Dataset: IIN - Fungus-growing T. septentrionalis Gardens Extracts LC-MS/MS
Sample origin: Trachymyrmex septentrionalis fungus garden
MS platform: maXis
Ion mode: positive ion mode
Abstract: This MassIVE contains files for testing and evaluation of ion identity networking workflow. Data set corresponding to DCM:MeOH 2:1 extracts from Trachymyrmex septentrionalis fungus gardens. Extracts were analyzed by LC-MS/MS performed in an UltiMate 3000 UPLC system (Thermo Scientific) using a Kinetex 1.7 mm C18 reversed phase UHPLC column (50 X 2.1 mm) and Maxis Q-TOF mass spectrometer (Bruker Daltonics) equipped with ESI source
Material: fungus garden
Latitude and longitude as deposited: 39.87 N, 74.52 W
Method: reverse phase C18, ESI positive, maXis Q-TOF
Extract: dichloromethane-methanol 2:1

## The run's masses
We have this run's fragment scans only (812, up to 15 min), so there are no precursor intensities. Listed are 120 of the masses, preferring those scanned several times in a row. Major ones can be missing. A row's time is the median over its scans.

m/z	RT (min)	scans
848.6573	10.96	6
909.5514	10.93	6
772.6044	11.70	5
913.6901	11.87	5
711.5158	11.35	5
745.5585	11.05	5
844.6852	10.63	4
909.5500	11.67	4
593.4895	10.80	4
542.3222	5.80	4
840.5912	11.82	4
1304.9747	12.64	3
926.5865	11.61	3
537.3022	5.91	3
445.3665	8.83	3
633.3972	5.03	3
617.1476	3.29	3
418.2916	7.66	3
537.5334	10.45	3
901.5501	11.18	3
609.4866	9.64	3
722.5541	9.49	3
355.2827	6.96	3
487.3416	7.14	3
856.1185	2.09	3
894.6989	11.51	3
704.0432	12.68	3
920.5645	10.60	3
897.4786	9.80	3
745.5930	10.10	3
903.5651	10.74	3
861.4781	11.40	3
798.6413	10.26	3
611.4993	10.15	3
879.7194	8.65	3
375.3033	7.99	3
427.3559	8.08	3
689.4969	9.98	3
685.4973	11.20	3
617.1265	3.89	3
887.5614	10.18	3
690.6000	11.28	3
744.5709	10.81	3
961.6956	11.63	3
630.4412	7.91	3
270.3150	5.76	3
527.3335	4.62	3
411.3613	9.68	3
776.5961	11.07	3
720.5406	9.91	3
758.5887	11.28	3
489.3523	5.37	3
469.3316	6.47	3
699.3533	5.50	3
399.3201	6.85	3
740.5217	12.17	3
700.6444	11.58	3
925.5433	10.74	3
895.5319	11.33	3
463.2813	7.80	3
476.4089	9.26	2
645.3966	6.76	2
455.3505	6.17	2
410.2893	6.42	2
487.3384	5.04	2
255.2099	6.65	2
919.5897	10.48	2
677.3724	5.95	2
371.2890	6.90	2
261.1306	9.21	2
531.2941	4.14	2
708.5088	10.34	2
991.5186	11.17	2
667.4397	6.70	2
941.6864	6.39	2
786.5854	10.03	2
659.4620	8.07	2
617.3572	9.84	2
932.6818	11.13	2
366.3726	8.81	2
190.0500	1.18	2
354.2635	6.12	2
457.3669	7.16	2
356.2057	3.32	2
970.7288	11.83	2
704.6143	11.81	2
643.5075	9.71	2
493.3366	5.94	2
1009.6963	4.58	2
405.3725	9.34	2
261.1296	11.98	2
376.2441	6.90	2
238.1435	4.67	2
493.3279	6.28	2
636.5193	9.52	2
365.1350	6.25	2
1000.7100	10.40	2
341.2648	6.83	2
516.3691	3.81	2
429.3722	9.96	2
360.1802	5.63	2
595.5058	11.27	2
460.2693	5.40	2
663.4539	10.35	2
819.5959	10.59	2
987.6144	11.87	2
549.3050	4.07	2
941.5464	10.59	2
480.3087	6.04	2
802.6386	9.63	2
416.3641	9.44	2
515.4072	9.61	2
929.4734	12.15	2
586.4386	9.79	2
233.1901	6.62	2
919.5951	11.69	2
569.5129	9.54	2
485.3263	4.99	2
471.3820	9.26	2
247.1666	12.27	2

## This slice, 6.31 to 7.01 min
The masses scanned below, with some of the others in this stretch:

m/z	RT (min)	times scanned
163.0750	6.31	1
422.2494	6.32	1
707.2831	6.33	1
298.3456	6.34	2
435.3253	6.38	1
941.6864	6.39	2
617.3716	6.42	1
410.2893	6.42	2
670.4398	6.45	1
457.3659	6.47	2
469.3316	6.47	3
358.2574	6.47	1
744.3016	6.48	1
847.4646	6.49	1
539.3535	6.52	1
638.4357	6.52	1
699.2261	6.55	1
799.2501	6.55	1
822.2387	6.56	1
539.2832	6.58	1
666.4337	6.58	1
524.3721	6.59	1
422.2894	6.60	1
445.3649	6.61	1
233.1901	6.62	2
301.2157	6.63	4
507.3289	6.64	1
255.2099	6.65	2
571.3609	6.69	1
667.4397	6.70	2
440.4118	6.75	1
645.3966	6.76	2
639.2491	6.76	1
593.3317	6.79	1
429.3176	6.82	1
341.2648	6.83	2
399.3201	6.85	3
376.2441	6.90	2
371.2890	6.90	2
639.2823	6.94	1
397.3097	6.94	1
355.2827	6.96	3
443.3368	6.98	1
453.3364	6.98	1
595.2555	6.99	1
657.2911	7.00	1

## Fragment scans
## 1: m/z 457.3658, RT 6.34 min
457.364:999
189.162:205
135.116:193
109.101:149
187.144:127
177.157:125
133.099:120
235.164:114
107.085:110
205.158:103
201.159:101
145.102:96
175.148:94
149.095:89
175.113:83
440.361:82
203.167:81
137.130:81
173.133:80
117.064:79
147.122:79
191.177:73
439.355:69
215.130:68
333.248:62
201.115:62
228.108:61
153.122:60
Composition C30H49O3+; not identified further.

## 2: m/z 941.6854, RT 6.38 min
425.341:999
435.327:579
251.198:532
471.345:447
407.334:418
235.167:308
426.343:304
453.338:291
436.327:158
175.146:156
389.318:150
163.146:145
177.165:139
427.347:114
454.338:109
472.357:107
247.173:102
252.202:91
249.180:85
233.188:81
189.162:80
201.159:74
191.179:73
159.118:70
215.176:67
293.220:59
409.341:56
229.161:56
Likely formula C30H46O4 ([2M+H]+, ion C60H93O8+). This ion alone may not settle the call. Confidence 0.73.
Fragment ions:
- 471.345: C30H47O4+
- 453.338: C30H45O3+
- 435.327: C30H43O2+
- 425.341: C29H45O2+
- 389.318: C29H41+
- 235.167: C15H23O2+
- 233.188: C16H25O+
- 191.179: C14H23+
- 177.165: C13H21+
- 159.118: C12H15+

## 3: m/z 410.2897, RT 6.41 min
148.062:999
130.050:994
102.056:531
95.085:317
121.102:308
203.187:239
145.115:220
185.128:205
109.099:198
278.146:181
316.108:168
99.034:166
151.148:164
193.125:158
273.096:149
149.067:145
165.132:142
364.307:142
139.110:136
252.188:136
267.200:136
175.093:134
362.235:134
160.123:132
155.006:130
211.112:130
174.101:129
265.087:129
Likely formula C23H39NO5 ([M+H]+, ion C23H40NO5+).

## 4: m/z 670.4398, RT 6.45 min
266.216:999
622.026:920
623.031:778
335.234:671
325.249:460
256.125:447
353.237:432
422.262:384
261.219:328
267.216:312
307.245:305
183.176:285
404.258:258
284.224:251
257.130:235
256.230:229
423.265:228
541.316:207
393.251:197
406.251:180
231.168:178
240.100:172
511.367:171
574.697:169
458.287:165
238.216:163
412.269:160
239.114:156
Ion formula probably C33H60N5O9+. This scan alone may not settle the call. Confidence 0.72.
Fragment ions:
- 458.287: C22H40N3O7+
- 412.269: C22H38NO6+
- 353.237: C14H33N4O6+
- 325.249: C18H33N2O3+
- 257.130: C15H17N2O2+
- 256.125: C6H18N5O6+
- 238.216: C15H28NO+
Structure candidates for C33H59N5O9 [M+H]+, most likely first:
- Stephensiolide I, CCCCCCCCCCCC(=O)NC1C(=O)NC(CO)C(=O)NC(CO)C(=O)NC(C(C)C)C(=O)NC(C(C)CC)C(=O)OC1C: 0.24
- something else: 0.76

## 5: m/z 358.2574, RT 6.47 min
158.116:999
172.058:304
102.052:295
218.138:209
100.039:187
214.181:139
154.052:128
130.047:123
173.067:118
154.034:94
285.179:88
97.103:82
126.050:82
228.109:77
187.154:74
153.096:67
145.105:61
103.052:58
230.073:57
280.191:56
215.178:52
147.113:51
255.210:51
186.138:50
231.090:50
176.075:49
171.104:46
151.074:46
Ion formula probably C19H36NO5+. Some main peaks are unassigned, so the spectrum may be mixed.

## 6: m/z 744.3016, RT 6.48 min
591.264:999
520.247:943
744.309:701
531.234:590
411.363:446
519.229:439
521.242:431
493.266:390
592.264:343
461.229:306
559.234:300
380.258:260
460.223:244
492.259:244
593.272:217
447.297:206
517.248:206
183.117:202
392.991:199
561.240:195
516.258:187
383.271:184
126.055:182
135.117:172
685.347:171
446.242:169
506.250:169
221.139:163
Low-mass fragments fit 135.117 C10H15+. Formula candidates: C41H46NO12+, score 0.26; C29H50N3O19+, score 0.08. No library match.

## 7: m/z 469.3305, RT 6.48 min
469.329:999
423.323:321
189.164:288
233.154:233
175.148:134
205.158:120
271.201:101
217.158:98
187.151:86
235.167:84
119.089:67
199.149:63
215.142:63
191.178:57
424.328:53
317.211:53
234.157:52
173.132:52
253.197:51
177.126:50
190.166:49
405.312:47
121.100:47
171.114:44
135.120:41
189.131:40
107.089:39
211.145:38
Composition C30H45O4+; not identified further. Confidence 1.00. Class: Prenol lipids.
Fragment ions:
- 469.329: C30H45O4+ (precursor)
- 423.323: C29H43O2+ (loss of CH2O2)
- 405.312: C29H41O+ (loss of CH2O2 + H2O)
- 317.211: C20H29O3+ (loss of C10H16O)
- 253.197: C19H25+
- 233.154: C15H21O2+
- 217.158: C15H21O+
- 215.142: C15H19O+
- 205.158: C14H21O+
- 199.149: C15H19+
- 191.178: C14H23+
- 189.164: C14H21+
- 175.148: C13H19+
- 173.132: C13H17+
- 121.100: C9H13+

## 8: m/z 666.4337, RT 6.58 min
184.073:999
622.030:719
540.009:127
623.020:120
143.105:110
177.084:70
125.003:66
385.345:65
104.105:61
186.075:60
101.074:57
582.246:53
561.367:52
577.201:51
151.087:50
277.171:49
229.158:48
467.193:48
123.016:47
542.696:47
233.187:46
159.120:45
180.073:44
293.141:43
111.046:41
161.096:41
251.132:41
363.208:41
Ion formula probably C33H65NO10P+. Confidence 0.59. Class: Glycerophospholipids.
Fragment ions:
- 229.158: C16H21O+
- 186.075: C8H12NO4+
- 184.073: C5H15NO4P+
- 161.096: C11H13O+
- 143.105: C8H15O2+

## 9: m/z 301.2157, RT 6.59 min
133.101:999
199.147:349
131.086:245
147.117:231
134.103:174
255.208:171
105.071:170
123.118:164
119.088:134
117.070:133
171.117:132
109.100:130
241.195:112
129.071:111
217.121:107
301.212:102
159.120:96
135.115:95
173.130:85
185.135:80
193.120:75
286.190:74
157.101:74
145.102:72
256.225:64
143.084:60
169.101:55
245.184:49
Composition C20H29O2+; not identified further. Confidence 0.99. Class: Prenol lipids.
Fragment ions:
- 241.195: C18H25+ (loss of C2H4O2)
- 217.121: C14H17O2+ (loss of C6H12)
- 199.147: C15H19+ (loss of C5H10O2)
- 171.117: C13H15+ (loss of C7H14O2)
- 169.101: C13H13+ (loss of C7H16O2)
- 157.101: C12H13+ (loss of C8H16O2)
- 147.117: C11H15+ (loss of C9H14O2)
- 145.102: C11H13+ (loss of C9H16O2)
- 143.084: C11H11+ (loss of C9H18O2)
- 133.101: C10H13+ (loss of C10H16O2)
- 131.086: C10H11+ (loss of C10H18O2)
- 129.071: C10H9+ (loss of C10H20O2)
- 123.118: C9H15+ (loss of C11H14O2)
- 117.070: C9H9+ (loss of C11H20O2)
- 109.100: C8H13+ (loss of C12H16O2)
- 105.071: C8H9+ (loss of C12H20O2)

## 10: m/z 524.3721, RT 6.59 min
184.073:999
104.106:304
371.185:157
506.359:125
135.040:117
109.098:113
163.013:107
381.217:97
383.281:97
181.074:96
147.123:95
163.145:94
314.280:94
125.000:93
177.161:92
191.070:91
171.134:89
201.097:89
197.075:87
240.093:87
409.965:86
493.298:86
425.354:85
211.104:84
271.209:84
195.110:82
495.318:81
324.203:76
Level 3: LPC 18:0 | C26H54NO7P | [M+H]+. Branching and the place of the chain on the backbone are not determined.
Fragment ions:
- 506.359: C26H53NO6P+ (loss of H2O)
- 191.070: C11H11O3+
- 184.073: C5H15NO4P+
- 125.000: C2H6O4P+
- 104.106: C5H14NO+

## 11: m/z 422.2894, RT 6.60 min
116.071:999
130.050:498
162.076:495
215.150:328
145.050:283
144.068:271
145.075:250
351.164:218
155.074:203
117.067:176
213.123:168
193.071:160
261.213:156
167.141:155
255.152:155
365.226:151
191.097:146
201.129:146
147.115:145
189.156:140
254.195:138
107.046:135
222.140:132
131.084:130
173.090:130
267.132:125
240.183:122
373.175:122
Likely formula C24H39NO5 ([M+H]+, ion C24H40NO5+).

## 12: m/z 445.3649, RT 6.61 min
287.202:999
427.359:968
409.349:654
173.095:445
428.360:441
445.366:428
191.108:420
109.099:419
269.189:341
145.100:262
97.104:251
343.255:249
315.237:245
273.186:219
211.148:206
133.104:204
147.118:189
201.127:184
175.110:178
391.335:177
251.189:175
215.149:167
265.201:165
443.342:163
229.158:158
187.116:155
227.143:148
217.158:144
Likely formula C29H48O3 ([M+H]+, ion C29H49O3+). Confidence 0.80. Class: Steroids and steroid derivatives.
Fragment ions:
- 445.366: C29H49O3+ (precursor)
- 427.359: C29H47O2+ (loss of H2O)
- 409.349: C29H45O+ (loss of 2 H2O)
- 391.335: C29H43+ (loss of 3 H2O)
- 287.202: C19H27O2+ (loss of C10H22O)
- 273.186: C18H25O2+ (loss of C11H24O)
- 229.158: C16H21O+
- 227.143: C16H19O+
- 217.158: C15H21O+
- 211.148: C16H19+
- 201.127: C14H17O+
- 191.108: C12H15O2+
- 173.095: C12H13O+
- 145.100: C11H13+

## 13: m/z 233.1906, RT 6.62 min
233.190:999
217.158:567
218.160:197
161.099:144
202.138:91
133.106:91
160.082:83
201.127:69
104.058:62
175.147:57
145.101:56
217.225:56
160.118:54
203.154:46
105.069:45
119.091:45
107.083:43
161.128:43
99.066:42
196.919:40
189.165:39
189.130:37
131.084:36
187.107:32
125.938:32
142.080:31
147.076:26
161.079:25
Composition C16H25O+; not identified further. This scan alone may not settle the call.

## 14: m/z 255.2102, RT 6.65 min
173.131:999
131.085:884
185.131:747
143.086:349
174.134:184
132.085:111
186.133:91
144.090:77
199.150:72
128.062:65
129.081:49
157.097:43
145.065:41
Composition C19H27+; not identified further. Confidence 0.99.
Fragment ions:
- 185.131: C14H17+ (loss of C5H10)
- 173.131: C13H17+ (loss of C6H10)
- 143.086: C11H11+ (loss of C8H16)
- 131.085: C10H11+ (loss of C9H16)
Structure candidates, most likely first:
- 18-Norabieta-8,11,13-trien-4-ol, CC(C)c1ccc2c(c1)CCC1C(C)(O)CCCC21C as [M+H-H2O]+: 0.16
- CC1=CCCC2(C)c3ccc(C(C)C)cc3CCC12 as [M+H]+ (in silico): 0.06
- CC1=CCC2(C)c3ccc(C(C)C)cc3CCC2C1 as [M+H]+: 0.04
- something else: 0.74

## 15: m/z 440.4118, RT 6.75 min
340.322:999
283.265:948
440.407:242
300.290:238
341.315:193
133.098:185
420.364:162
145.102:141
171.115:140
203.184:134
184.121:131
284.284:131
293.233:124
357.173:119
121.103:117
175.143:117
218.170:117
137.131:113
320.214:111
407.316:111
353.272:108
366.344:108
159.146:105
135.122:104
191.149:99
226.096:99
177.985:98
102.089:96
Likely formula C27H53NO3 ([M+H]+, ion C27H54NO3+). This scan alone may not settle the call. Confidence 0.87.
Fragment ions:
- 440.407: C27H54NO3+ (precursor)
- 340.322: C21H42NO2+ (loss of C6H12O)
- 300.290: C18H38NO2+ (loss of C9H16O)
- 283.265: C18H35O2+ (loss of C9H19NO)
- 145.102: C11H13+
- 137.131: C10H17+
Structure candidates for C27H53NO3 [M+H]+, most likely first:
- CCCCCCCCCCCCCCCC(=O)OCCN1C(C)(C)CC(O)CC1(C)C (in silico): 0.16
- something else: 0.84

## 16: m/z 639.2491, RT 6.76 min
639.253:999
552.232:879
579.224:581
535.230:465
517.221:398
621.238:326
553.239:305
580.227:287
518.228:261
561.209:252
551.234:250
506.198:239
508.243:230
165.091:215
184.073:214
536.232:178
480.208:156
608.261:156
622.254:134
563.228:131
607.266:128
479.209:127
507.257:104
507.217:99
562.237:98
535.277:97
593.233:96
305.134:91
Mass differences fit H2O to 621.238. Formula candidates: C31H38F3N2O9+, score 0.85; C31H40N2NaO11+, score 0.14. If right, neutral C31H37F3N2O9, [M+H]+. If C31H38F3N2O9+: fragments: 621.238 C31H36F3N2O8+, 579.224 C30H34F3O8+, 563.228 C30H34F3O7+. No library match.

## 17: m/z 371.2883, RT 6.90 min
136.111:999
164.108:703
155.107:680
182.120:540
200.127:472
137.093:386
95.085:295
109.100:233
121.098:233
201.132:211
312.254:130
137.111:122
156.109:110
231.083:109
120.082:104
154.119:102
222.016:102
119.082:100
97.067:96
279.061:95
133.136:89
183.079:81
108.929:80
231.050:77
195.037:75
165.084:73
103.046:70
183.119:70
Composition C20H39N2O4+; not identified further. Confidence 1.00.
Fragment ions:
- 312.254: C18H34NO3+ (loss of C2H5NO)
- 200.127: C10H18NO3+ (loss of C10H21NO)
- 183.079: C13H11O+
- 164.108: C10H14NO+
- 155.107: C9H15O2+
- 137.093: C4H13N2O3+
- 136.111: C9H14N+
- 121.098: C4H13N2O2+
- 120.082: C8H10N+
- 119.082: C4H11N2O2+
- 109.100: C8H13+
- 95.085: C7H11+

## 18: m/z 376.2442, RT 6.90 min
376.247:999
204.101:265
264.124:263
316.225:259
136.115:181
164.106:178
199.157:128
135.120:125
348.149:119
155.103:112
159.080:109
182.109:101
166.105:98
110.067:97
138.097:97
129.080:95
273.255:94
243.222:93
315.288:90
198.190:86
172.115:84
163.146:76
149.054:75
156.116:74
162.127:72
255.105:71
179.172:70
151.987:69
Ion formula probably C20H35NNaO4+. This scan alone may not settle the call.

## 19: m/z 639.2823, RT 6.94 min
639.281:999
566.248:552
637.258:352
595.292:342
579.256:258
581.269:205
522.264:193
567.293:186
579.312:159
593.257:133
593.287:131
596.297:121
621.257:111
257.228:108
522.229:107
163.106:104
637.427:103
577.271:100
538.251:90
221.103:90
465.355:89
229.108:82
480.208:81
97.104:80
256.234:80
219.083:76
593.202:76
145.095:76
Ion formula probably C36H39N4O7+. This ion alone may not settle the call. Confidence 0.74.
Fragment ions:
- 639.281: C36H39N4O7+ (precursor)
- 595.292: C35H39N4O5+ (loss of CO2)
- 581.269: C35H37N2O6+ (loss of CH2N2O)
- 579.256: C34H35N4O5+ (loss of C2H4O2)
- 567.293: C34H39N4O4+ (loss of C2O3)
- 522.264: C34H36NO4+ (loss of C2H3N3O3)
- 522.229: C33H32NO5+ (loss of C3H7N3O2)
- 257.228: C19H29+

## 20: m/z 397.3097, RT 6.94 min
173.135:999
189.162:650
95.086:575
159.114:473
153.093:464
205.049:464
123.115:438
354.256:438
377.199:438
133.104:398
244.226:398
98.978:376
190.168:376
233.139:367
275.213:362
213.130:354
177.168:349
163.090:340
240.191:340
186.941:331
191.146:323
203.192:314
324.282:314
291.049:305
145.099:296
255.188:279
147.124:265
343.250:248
Low-mass fragments fit 147.124 C5H15N4O+, 95.086 C7H11+. No confident formula. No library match.

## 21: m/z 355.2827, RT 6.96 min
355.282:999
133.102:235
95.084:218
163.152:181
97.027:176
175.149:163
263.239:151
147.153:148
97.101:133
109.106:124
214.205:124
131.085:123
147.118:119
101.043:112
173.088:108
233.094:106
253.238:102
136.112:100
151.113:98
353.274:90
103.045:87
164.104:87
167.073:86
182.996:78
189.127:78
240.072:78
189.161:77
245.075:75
Ion formula probably C21H39O4+.

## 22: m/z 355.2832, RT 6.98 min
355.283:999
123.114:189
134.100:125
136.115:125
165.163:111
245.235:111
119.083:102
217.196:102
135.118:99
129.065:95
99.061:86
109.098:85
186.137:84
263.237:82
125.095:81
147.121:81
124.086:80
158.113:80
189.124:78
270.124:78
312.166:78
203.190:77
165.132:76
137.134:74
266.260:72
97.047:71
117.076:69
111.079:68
Ion formula probably C21H39O4+.

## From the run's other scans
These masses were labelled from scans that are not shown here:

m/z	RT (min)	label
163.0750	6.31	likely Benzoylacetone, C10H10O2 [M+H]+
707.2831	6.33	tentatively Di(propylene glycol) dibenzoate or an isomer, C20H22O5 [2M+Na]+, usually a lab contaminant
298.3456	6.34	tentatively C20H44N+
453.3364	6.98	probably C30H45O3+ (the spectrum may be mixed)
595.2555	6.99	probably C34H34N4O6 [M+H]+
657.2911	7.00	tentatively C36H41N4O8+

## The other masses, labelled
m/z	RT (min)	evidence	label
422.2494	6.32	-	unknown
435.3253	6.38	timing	probably [M+H-2H2O]+ of the molecule that gives 941.6864 (C30H46O4)
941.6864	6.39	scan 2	probably C30H46O4 [2M+H]+
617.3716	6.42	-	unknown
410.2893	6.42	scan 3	probably C23H39NO5 [M+H]+
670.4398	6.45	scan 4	tentatively C33H60N5O9+
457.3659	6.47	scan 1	probably C30H49O3+
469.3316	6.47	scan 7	C30H45O4+
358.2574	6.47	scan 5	tentatively C19H36NO5+ (the spectrum may be mixed)
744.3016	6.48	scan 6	unknown
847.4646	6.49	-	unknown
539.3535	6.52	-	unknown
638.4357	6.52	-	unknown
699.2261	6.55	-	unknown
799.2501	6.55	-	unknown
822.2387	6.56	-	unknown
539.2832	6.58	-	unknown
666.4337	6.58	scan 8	tentatively C33H65NO10P+
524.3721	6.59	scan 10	LPC 18:0, C26H54NO7P [M+H]+
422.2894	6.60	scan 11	probably C24H39NO5 [M+H]+
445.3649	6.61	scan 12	probably C29H48O3 [M+H]+
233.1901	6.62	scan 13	probably C16H25O+
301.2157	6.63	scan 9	C20H29O2+
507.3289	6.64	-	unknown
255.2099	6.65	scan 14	C19H27+
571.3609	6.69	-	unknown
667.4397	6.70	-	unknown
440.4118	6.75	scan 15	probably C27H53NO3 [M+H]+
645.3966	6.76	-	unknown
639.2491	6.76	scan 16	unknown
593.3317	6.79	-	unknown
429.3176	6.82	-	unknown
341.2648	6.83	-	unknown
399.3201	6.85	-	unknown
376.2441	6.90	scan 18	tentatively C20H35NNaO4+
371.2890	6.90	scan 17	C20H39N2O4+
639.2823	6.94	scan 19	tentatively C36H39N4O7+
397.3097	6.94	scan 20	unknown
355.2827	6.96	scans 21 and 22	tentatively C21H39O4+
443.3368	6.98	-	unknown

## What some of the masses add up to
- At 6.39 min, 2 masses probably come from one molecule, C30H46O4: 941.6864 [2M+H]+ and 435.3253 [M+H-2H2O]+.